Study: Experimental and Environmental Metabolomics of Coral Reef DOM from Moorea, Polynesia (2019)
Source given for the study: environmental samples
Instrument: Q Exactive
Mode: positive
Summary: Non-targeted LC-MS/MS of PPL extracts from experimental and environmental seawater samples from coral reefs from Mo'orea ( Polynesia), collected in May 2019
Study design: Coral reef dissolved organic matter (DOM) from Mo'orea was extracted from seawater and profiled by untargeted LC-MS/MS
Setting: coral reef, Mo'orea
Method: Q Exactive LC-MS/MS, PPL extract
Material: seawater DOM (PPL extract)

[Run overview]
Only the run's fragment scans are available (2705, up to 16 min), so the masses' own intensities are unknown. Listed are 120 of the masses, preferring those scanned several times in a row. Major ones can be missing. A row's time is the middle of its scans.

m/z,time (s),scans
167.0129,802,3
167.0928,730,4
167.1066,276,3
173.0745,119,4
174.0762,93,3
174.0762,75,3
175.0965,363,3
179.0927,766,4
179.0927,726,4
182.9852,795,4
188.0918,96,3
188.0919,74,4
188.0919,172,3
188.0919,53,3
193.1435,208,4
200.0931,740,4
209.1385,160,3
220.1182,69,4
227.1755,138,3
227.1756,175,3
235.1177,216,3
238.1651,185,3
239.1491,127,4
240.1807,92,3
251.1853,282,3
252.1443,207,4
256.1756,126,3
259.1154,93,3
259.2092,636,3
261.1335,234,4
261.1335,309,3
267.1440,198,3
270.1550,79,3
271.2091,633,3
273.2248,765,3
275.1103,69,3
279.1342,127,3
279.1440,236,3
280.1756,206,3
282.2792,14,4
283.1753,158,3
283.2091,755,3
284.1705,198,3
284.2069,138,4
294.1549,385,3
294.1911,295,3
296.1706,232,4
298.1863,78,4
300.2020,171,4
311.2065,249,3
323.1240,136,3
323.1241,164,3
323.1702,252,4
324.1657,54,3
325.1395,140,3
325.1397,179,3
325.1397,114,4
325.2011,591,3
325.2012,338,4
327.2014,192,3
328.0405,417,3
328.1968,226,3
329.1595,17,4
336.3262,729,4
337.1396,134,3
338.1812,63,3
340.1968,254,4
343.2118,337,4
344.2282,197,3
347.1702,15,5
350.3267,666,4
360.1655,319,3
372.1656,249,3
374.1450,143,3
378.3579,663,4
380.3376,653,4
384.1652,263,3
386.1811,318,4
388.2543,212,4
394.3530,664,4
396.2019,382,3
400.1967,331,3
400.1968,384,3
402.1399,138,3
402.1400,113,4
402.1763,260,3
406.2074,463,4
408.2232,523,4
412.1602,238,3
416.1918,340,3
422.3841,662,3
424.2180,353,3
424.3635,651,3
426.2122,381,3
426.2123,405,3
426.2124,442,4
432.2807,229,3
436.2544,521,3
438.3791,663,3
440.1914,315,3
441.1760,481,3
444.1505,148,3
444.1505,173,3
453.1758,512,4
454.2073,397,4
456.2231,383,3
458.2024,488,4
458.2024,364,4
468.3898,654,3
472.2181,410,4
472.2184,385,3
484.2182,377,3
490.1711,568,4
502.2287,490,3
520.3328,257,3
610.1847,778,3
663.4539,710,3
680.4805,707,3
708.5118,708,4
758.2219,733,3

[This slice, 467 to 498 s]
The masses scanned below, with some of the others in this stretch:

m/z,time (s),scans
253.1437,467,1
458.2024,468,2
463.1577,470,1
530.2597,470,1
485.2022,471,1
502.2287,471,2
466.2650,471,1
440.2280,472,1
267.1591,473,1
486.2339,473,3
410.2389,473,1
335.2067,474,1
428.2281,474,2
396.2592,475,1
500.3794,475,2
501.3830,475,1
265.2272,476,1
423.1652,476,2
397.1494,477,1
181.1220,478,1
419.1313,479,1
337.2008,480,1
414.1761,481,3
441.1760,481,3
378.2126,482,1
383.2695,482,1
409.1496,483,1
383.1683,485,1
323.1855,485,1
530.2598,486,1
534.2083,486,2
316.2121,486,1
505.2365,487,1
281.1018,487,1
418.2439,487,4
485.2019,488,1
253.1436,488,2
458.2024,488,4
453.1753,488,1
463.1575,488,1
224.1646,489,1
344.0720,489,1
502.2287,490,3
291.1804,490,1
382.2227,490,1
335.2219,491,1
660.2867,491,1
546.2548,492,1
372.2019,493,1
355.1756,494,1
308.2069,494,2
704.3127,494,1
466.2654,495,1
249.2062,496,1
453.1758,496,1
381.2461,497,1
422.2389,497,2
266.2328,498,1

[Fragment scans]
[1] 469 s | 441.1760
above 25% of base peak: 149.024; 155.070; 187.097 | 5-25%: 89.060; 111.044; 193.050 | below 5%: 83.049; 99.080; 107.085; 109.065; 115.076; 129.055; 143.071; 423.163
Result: Tentative composition C21H29O10+. Estimated probability 0.81.
Peaks: 83.049: C5H7O+; 89.060: C4H9O2+; 111.044: C6H7O2+; 149.024: C8H5O3+; 155.070: C8H11O3+; 187.097: C9H15O4+; 193.050: C10H9O4+

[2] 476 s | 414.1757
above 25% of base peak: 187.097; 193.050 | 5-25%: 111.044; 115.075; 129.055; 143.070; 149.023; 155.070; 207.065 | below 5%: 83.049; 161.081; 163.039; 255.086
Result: Likely formula C19H24O9 ([M+NH4]+, ion C19H28NO9+). Estimated probability 0.96. Likely class: Carboxylic acids and derivatives.
Peaks: 111.044: C6H7O2+; 115.075: C6H11O2+; 129.055: C6H9O3+; 143.070: C7H11O3+; 149.023: C8H5O3+; 155.070: C8H11O3+; 161.081: C7H13O4+; 187.097: C9H15O4+; 193.050: C10H9O4+; 207.065: C11H11O4+

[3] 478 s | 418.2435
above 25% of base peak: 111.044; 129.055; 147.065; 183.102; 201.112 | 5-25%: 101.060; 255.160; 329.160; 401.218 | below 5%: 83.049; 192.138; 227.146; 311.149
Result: Tentative: (AA-BD)2 cylic (C20H32O8, [M+NH4]+), O=C1CCCCC(=O)OCCCCOC(=O)CCCCC(=O)OCCCCO1, or a close isomer.
Peaks: 83.049: C5H7O+; 101.060: C5H9O2+; 111.044: C6H7O2+; 129.055: C6H9O3+; 147.065: C6H11O4+; 183.102: C10H15O3+; 201.112: C10H17O4+; 255.160: C14H23O4+; 401.218: C20H33O8+

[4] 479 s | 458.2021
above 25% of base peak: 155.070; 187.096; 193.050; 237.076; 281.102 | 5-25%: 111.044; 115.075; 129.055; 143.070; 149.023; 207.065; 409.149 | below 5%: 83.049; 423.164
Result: Likely formula C21H28O10 ([M+NH4]+, ion C21H32NO10+). Estimated probability 0.87.
Peaks: 83.049: C5H7O+; 111.044: C6H7O2+; 115.075: C6H11O2+; 129.055: C6H9O3+; 143.070: C7H11O3+; 149.023: C8H5O3+; 155.070: C8H11O3+; 187.096: C9H15O4+; 193.050: C10H9O4+; 207.065: C11H11O4+; 237.076: C12H13O5+; 281.102: C14H17O6+; 409.149: C20H25O9+

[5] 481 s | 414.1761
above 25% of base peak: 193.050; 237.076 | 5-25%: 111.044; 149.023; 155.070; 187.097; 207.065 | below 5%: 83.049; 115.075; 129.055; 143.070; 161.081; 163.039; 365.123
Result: Likely formula C19H24O9 ([M+NH4]+, ion C19H28NO9+). Estimated probability 0.97. Likely class: Carboxylic acids and derivatives.
Peaks: 111.044: C6H7O2+; 115.075: C6H11O2+; 149.023: C8H5O3+; 155.070: C8H11O3+; 187.097: C9H15O4+; 193.050: C10H9O4+; 207.065: C11H11O4+; 237.076: C12H13O5+; 365.123: C18H21O8+

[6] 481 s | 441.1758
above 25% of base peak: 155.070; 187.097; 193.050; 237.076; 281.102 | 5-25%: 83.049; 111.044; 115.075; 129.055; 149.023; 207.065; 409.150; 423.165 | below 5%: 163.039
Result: Likely formula C21H28O10 ([M+H]+, ion C21H29O10+). Estimated probability 0.86.
Peaks: 83.049: C5H7O+; 111.044: C6H7O2+; 115.075: C6H11O2+; 129.055: C6H9O3+; 149.023: C8H5O3+; 155.070: C8H11O3+; 163.039: C9H7O3+; 187.097: C9H15O4+; 193.050: C10H9O4+; 207.065: C11H11O4+; 237.076: C12H13O5+; 281.102: C14H17O6+; 409.150: C20H25O9+; 423.165: C21H27O9+

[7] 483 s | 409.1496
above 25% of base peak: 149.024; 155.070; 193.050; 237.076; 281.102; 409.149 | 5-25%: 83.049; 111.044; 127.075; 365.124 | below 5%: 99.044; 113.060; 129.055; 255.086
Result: Tentatively O=C1CCCCC(=O)OCCOC(=O)c2ccccc2C(=O)OCCOCCO1 or a related isomer (C20H24O9, [M+H]+). Estimated probability 0.51. Likely class: Carboxylic acids and derivatives.
Peaks: 83.049: C5H7O+; 111.044: C6H7O2+; 113.060: C6H9O2+; 127.075: C7H11O2+; 149.024: C8H5O3+; 155.070: C8H11O3+; 193.050: C10H9O4+; 237.076: C12H13O5+; 281.102: C14H17O6+; 365.124: C18H21O8+; 409.149: C20H25O9+ precursor
Structure candidates for C20H24O9 [M+H]+, most likely first: O=C1CCCCC(=O)OCCOC(=O)c2ccccc2C(=O)OCCOCCO1 (9%); O=C1CCCCC(=O)OCCOC(=O)c2cccc(c2)C(=O)OCCOCCO1 (9%); other (82%)

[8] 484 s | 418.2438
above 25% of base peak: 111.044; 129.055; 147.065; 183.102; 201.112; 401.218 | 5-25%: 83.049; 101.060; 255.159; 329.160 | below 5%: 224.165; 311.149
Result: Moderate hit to (AA-BD)2 cylic, O=C1CCCCC(=O)OCCCCOC(=O)CCCCC(=O)OCCCCO1; C20H32O8 as [M+NH4]+. The formula is firmer than the structure.
Peaks: 83.049: C5H7O+; 101.060: C5H9O2+; 111.044: C6H7O2+; 129.055: C6H9O3+; 147.065: C6H11O4+; 183.102: C10H15O3+; 201.112: C10H17O4+; 255.159: C14H23O4+; 401.218: C20H33O8+

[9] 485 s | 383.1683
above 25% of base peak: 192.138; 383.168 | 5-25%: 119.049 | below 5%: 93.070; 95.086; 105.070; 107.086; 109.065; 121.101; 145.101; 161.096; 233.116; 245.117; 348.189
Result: Composition C17H28NaO8+; not identified further. Another ion of the same compound would help confirm this.

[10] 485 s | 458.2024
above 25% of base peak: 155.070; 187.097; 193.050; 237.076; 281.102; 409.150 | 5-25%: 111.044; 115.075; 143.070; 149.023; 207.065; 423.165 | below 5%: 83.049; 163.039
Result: Likely formula C21H28O10 ([M+NH4]+, ion C21H32NO10+). Estimated probability 0.87.
Peaks: 83.049: C5H7O+; 111.044: C6H7O2+; 115.075: C6H11O2+; 143.070: C7H11O3+; 149.023: C8H5O3+; 155.070: C8H11O3+; 163.039: C9H7O3+; 187.097: C9H15O4+; 193.050: C10H9O4+; 207.065: C11H11O4+; 237.076: C12H13O5+; 281.102: C14H17O6+; 409.150: C20H25O9+; 423.165: C21H27O9+

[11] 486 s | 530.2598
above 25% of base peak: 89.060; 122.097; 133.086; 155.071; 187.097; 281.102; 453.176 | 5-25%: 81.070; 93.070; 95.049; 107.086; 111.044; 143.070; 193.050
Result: Composition C25H40NO11+; not identified further. Estimated probability 0.97.
Peaks: 81.070: C6H9+; 89.060: C4H9O2+; 93.070: C7H9+; 95.049: C6H7O+; 107.086: C8H11+; 111.044: C6H7O2+; 133.086: C6H13O3+; 143.070: C7H11O3+; 155.071: C8H11O3+; 187.097: C9H15O4+; 193.050: C10H9O4+; 281.102: C14H17O6+; 453.176: C22H29O10+

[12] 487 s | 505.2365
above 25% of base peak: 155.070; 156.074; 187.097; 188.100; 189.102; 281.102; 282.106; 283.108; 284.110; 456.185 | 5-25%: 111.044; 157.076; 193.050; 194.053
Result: Low-mass fragments fit 157.076 C10H9N2+, 155.070 C8H11O3+, 111.044 C6H7O2+. Formula: undetermined. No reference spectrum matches.

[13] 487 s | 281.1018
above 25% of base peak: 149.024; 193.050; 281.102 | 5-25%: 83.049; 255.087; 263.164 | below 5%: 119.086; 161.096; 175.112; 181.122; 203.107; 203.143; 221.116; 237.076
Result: Tentative composition C14H17O6+. May be an in-source fragment. Estimated probability 0.88.
Peaks: 83.049: C5H7O+; 119.086: C9H11+; 149.024: C8H5O3+; 161.096: C11H13O+; 175.112: C12H15O+; 181.122: C11H17O2+; 193.050: C10H9O4+; 203.107: C13H15O2+; 237.076: C12H13O5+; 255.087: C12H15O6+; 281.102: C14H17O6+ precursor

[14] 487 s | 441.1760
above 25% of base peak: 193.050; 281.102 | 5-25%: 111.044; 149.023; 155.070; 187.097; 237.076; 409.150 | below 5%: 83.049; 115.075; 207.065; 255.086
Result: Tentative composition C21H29O10+. Estimated probability 0.80.
Peaks: 111.044: C6H7O2+; 149.023: C8H5O3+; 155.070: C8H11O3+; 187.097: C9H15O4+; 193.050: C10H9O4+; 237.076: C12H13O5+; 281.102: C14H17O6+; 409.150: C20H25O9+

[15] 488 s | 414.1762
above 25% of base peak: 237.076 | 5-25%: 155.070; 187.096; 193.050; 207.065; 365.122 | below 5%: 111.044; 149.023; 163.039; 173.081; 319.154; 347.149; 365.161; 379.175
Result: Likely formula C19H24O9 ([M+NH4]+, ion C19H28NO9+). Estimated probability 0.97. Likely class: Carboxylic acids and derivatives.
Peaks: 149.023: C8H5O3+; 155.070: C8H11O3+; 163.039: C9H7O3+; 187.096: C9H15O4+; 193.050: C10H9O4+; 207.065: C11H11O4+; 237.076: C12H13O5+; 365.122: C18H21O8+

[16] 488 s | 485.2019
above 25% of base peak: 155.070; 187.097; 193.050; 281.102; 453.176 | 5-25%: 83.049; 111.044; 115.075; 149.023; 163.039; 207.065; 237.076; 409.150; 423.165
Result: Likely formula C23H32O11 ([M+H]+, ion C23H33O11+). Estimated probability 0.90.
Peaks: 83.049: C5H7O+; 111.044: C6H7O2+; 115.075: C6H11O2+; 149.023: C8H5O3+; 155.070: C8H11O3+; 163.039: C9H7O3+; 187.097: C9H15O4+; 193.050: C10H9O4+; 207.065: C11H11O4+; 237.076: C12H13O5+; 281.102: C14H17O6+; 409.150: C20H25O9+; 423.165: C21H27O9+; 453.176: C22H29O10+

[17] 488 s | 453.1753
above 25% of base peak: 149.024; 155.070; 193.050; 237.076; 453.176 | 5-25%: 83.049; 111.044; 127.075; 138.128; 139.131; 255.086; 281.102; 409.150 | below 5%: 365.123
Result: Tentatively O=C1CCCCC(=O)OCCOCCOC(=O)c2cccc(c2)C(=O)OCCOCCO1 or a related isomer (C22H28O10, [M+H]+). Estimated probability 0.51. Likely class: Carboxylic acids and derivatives.
Peaks: 83.049: C5H7O+; 111.044: C6H7O2+; 127.075: C7H11O2+; 149.024: C8H5O3+; 155.070: C8H11O3+; 193.050: C10H9O4+; 237.076: C12H13O5+; 255.086: C12H15O6+; 281.102: C14H17O6+; 365.123: C18H21O8+; 409.150: C20H25O9+; 453.176: C22H29O10+ precursor

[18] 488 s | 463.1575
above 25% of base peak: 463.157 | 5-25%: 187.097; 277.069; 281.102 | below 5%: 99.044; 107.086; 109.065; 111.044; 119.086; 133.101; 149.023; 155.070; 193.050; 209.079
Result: Appears at about the same time as scan 4, and the two masses fit one molecule, C21H28O10, as [M+NH4]+ there and [M+Na]+ here. The ion is then C21H28NaO10+.
Peaks: 107.086: C8H11+; 149.023: C8H5O3+; 155.070: C8H11O3+; 187.097: C9H15O4+; 193.050: C10H9O4+; 277.069: C12H14NaO6+; 281.102: C14H17O6+; 463.157: C21H28NaO10+ precursor

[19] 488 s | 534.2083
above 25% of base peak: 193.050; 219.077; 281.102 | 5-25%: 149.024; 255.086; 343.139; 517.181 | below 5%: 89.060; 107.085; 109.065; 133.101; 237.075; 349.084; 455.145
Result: Tentative composition C25H32N3O10+. Estimated probability 0.54.
Peaks: 149.024: C8H5O3+; 193.050: C10H9O4+; 219.077: C11H11N2O3+; 255.086: C12H15O6+; 281.102: C14H17O6+; 343.139: C16H23O8+; 517.181: C25H29N2O10+

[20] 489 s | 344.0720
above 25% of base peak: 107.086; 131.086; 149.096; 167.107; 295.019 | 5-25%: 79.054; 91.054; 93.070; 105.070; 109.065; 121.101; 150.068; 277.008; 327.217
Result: Low-mass fragments fit 131.086 C10H11+, 121.101 C9H13+, 109.065 C7H9O+, 107.086 C8H11+, 105.070 C8H9+, 93.070 C7H9+, 91.054 C7H7+, 79.054 C6H7+. Ranked ion formulas (unconfirmed): C15H19ClNO4S+, score 0.09. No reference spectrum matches.

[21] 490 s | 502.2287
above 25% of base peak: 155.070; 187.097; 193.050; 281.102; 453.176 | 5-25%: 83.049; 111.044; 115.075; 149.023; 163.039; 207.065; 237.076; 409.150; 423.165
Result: Elutes with scan 16, and together they fit one molecule, C23H32O11, as [M+H]+ there and [M+NH4]+ here. That would make the ion C23H36NO11+.
Peaks: 83.049: C5H7O+; 111.044: C6H7O2+; 115.075: C6H11O2+; 149.023: C8H5O3+; 155.070: C8H11O3+; 163.039: C9H7O3+; 187.097: C9H15O4+; 193.050: C10H9O4+; 207.065: C11H11O4+; 237.076: C12H13O5+; 281.102: C14H17O6+; 409.150: C20H25O9+; 423.165: C21H27O9+; 453.176: C22H29O10+

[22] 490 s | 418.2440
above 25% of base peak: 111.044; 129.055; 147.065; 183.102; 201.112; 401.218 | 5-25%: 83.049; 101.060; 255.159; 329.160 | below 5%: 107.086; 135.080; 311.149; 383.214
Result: [M+NH4]+ of C20H32O8. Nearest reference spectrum (AA-BD)2 cylic, O=C1CCCCC(=O)OCCCCOC(=O)CCCCC(=O)OCCCCO1; the fit is partial, so an isomer is as likely.
Peaks: 83.049: C5H7O+; 101.060: C5H9O2+; 111.044: C6H7O2+; 129.055: C6H9O3+; 147.065: C6H11O4+; 183.102: C10H15O3+; 201.112: C10H17O4+; 255.159: C14H23O4+; 401.218: C20H33O8+

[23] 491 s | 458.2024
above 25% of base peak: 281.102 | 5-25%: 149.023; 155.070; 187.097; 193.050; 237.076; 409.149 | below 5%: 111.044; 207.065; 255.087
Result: Likely formula C21H28O10 ([M+NH4]+, ion C21H32NO10+). Estimated probability 0.97.
Peaks: 149.023: C8H5O3+; 155.070: C8H11O3+; 187.097: C9H15O4+; 193.050: C10H9O4+; 207.065: C11H11O4+; 237.076: C12H13O5+; 281.102: C14H17O6+; 409.149: C20H25O9+

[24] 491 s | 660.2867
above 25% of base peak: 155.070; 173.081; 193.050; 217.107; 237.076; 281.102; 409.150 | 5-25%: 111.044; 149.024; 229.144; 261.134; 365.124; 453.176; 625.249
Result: Mass differences fit H2O + NH3 to 625.249. Ranked ion formulas (unconfirmed): C30H46NO15+, score 0.83. If right, neutral C30H42O15, [M+NH4]+. If C30H46NO15+: assigned product ions: 625.249 C30H41O14+, 453.176 C22H29O10+, 409.150 C20H25O9+, 365.124 C18H21O8+, 281.102 C14H17O6+, 261.134 C12H21O6+, 237.076 C12H13O5+, 229.144 C12H21O4+, 217.107 C10H17O5+, 193.050 C10H9O4+, 173.081 C8H13O4+, 155.070 C8H11O3+, 149.024 C8H5O3+, 111.044 C6H7O2+. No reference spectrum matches.

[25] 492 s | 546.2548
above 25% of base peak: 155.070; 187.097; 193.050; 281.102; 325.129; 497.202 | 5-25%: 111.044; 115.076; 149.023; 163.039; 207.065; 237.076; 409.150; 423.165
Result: Tentative composition C25H40NO12+. Estimated probability 0.57.
Peaks: 111.044: C6H7O2+; 115.076: C6H11O2+; 149.023: C8H5O3+; 155.070: C8H11O3+; 163.039: C9H7O3+; 187.097: C9H15O4+; 193.050: C10H9O4+; 207.065: C11H11O4+; 237.076: C12H13O5+; 281.102: C14H17O6+; 325.129: C16H21O7+; 497.202: C24H33O11+

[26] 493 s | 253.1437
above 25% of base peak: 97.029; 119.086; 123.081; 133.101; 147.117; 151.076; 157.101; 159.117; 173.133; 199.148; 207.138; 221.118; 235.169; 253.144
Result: Composition C14H21O4+; not identified further. Estimated probability 0.99.
Peaks: 97.029: C5H5O2+; 119.086: C9H11+; 123.081: C8H11O+; 133.101: C10H13+; 147.117: C11H15+; 151.076: C9H11O2+; 157.101: C12H13+; 159.117: C12H15+; 173.133: C13H17+; 207.138: C13H19O2+; 221.118: C13H17O3+; 253.144: C14H21O4+ precursor

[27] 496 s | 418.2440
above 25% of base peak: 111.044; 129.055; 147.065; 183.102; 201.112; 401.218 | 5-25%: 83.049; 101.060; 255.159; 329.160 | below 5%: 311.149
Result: [M+NH4]+ of C20H32O8. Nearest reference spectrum (AA-BD)2 cylic, O=C1CCCCC(=O)OCCCCOC(=O)CCCCC(=O)OCCCCO1; the fit is partial, so an isomer is as likely.
Peaks: 83.049: C5H7O+; 101.060: C5H9O2+; 111.044: C6H7O2+; 129.055: C6H9O3+; 147.065: C6H11O4+; 183.102: C10H15O3+; 201.112: C10H17O4+; 255.159: C14H23O4+; 401.218: C20H33O8+

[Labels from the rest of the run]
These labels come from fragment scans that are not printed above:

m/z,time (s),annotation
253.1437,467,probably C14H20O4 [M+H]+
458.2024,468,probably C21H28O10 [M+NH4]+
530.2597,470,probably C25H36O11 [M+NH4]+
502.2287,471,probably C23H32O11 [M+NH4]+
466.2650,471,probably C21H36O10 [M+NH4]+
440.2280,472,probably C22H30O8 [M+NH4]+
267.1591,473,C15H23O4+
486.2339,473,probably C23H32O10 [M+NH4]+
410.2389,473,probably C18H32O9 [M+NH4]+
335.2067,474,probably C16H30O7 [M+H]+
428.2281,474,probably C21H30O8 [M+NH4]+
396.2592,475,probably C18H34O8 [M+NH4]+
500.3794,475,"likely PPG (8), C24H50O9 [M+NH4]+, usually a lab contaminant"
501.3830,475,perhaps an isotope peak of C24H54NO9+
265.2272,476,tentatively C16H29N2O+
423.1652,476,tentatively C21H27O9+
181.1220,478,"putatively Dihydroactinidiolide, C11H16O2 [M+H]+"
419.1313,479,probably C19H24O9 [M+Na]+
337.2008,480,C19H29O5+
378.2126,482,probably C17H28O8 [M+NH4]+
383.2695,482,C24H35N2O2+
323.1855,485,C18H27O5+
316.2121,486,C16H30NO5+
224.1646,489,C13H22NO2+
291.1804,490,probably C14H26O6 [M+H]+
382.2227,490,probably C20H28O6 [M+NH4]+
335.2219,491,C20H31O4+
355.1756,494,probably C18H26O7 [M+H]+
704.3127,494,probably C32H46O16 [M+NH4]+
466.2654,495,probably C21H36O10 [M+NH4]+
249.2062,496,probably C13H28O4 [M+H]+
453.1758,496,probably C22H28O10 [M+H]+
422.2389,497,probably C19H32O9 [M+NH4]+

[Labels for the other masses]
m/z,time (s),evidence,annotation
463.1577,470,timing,probably [M+Na]+ of the molecule that gives 458.2024 (C21H28O10)
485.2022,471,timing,probably [M+H]+ of the molecule that gives 502.2287 (C23H32O11)
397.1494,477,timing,probably [M+H]+ of the molecule that gives 419.1313 (C19H24O9)
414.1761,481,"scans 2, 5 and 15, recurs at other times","probably C19H24O9 [M+NH4]+ (perhaps background, or a peak's tail)"
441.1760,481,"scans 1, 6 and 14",probably C21H28O10 [M+H]+
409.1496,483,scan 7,"tentatively O=C1CCCCC(=O)OCCOC(=O)c2ccccc2C(=O)OCCOCCO1 or an isomer, C20H24O9 [M+H]+, usually a lab contaminant"
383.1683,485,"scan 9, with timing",probably [M+Na]+ of the molecule that gives 378.2126 (C17H28O8)
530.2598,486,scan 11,C25H40NO11+
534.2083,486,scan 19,tentatively C25H32N3O10+
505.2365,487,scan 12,unknown
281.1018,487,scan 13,tentatively C14H17O6+
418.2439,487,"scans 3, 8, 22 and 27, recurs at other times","tentatively (AA-BD)2 cylic or an isomer, C20H32O8 [M+NH4]+, usually a lab contaminant (perhaps background, or a peak's tail)"
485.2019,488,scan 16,probably C23H32O11 [M+H]+
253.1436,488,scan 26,C14H21O4+
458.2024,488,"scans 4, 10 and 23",probably C21H28O10 [M+NH4]+
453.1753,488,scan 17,"tentatively O=C1CCCCC(=O)OCCOCCOC(=O)c2cccc(c2)C(=O)OCCOCCO1 or an isomer, C22H28O10 [M+H]+, usually a lab contaminant"
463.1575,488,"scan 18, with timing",probably [M+Na]+ of the molecule that gives 458.2024 (C21H28O10)
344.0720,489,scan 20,unknown
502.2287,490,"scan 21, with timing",probably [M+NH4]+ of the molecule that gives 485.2019 (C23H32O11)
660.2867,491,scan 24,unknown
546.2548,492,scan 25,tentatively C25H40NO12+
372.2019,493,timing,probably [M+NH4]+ of the molecule that gives 355.1756 (C18H26O7)
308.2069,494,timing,probably [M+NH4]+ of the molecule that gives 291.1804 (C14H26O6)
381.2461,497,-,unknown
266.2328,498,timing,probably [M+NH4]+ of the molecule that gives 249.2062 (C13H28O4)

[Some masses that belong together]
- At 468 s, 2 masses probably come from one molecule, C21H28O10: 458.2024 [M+NH4]+ and 463.1577 [M+Na]+.
- At 471 s, 2 masses probably come from one molecule, C23H32O11: 502.2287 [M+NH4]+ and 485.2022 [M+H]+.
- At 479 s, 2 masses probably come from one molecule, C19H24O9: 419.1313 [M+Na]+ and 397.1494 [M+H]+.
- At 482 s, 2 masses probably come from one molecule, C17H28O8: 378.2126 [M+NH4]+ and 383.1683 [M+Na]+.
- At 488 s, 2 masses probably come from one molecule, C23H32O11: 485.2019 [M+H]+ and 502.2287 [M+NH4]+.
- At 488 s, 2 masses probably come from one molecule, C21H28O10: 458.2024 [M+NH4]+ and 463.1575 [M+Na]+.
- At 490 s, 2 masses probably come from one molecule, C14H26O6: 291.1804 [M+H]+ and 308.2069 [M+NH4]+.
- At 494 s, 2 masses probably come from one molecule, C18H26O7: 355.1756 [M+H]+ and 372.2019 [M+NH4]+.
- At 496 s, 2 masses probably come from one molecule, C13H28O4: 249.2062 [M+H]+ and 266.2328 [M+NH4]+.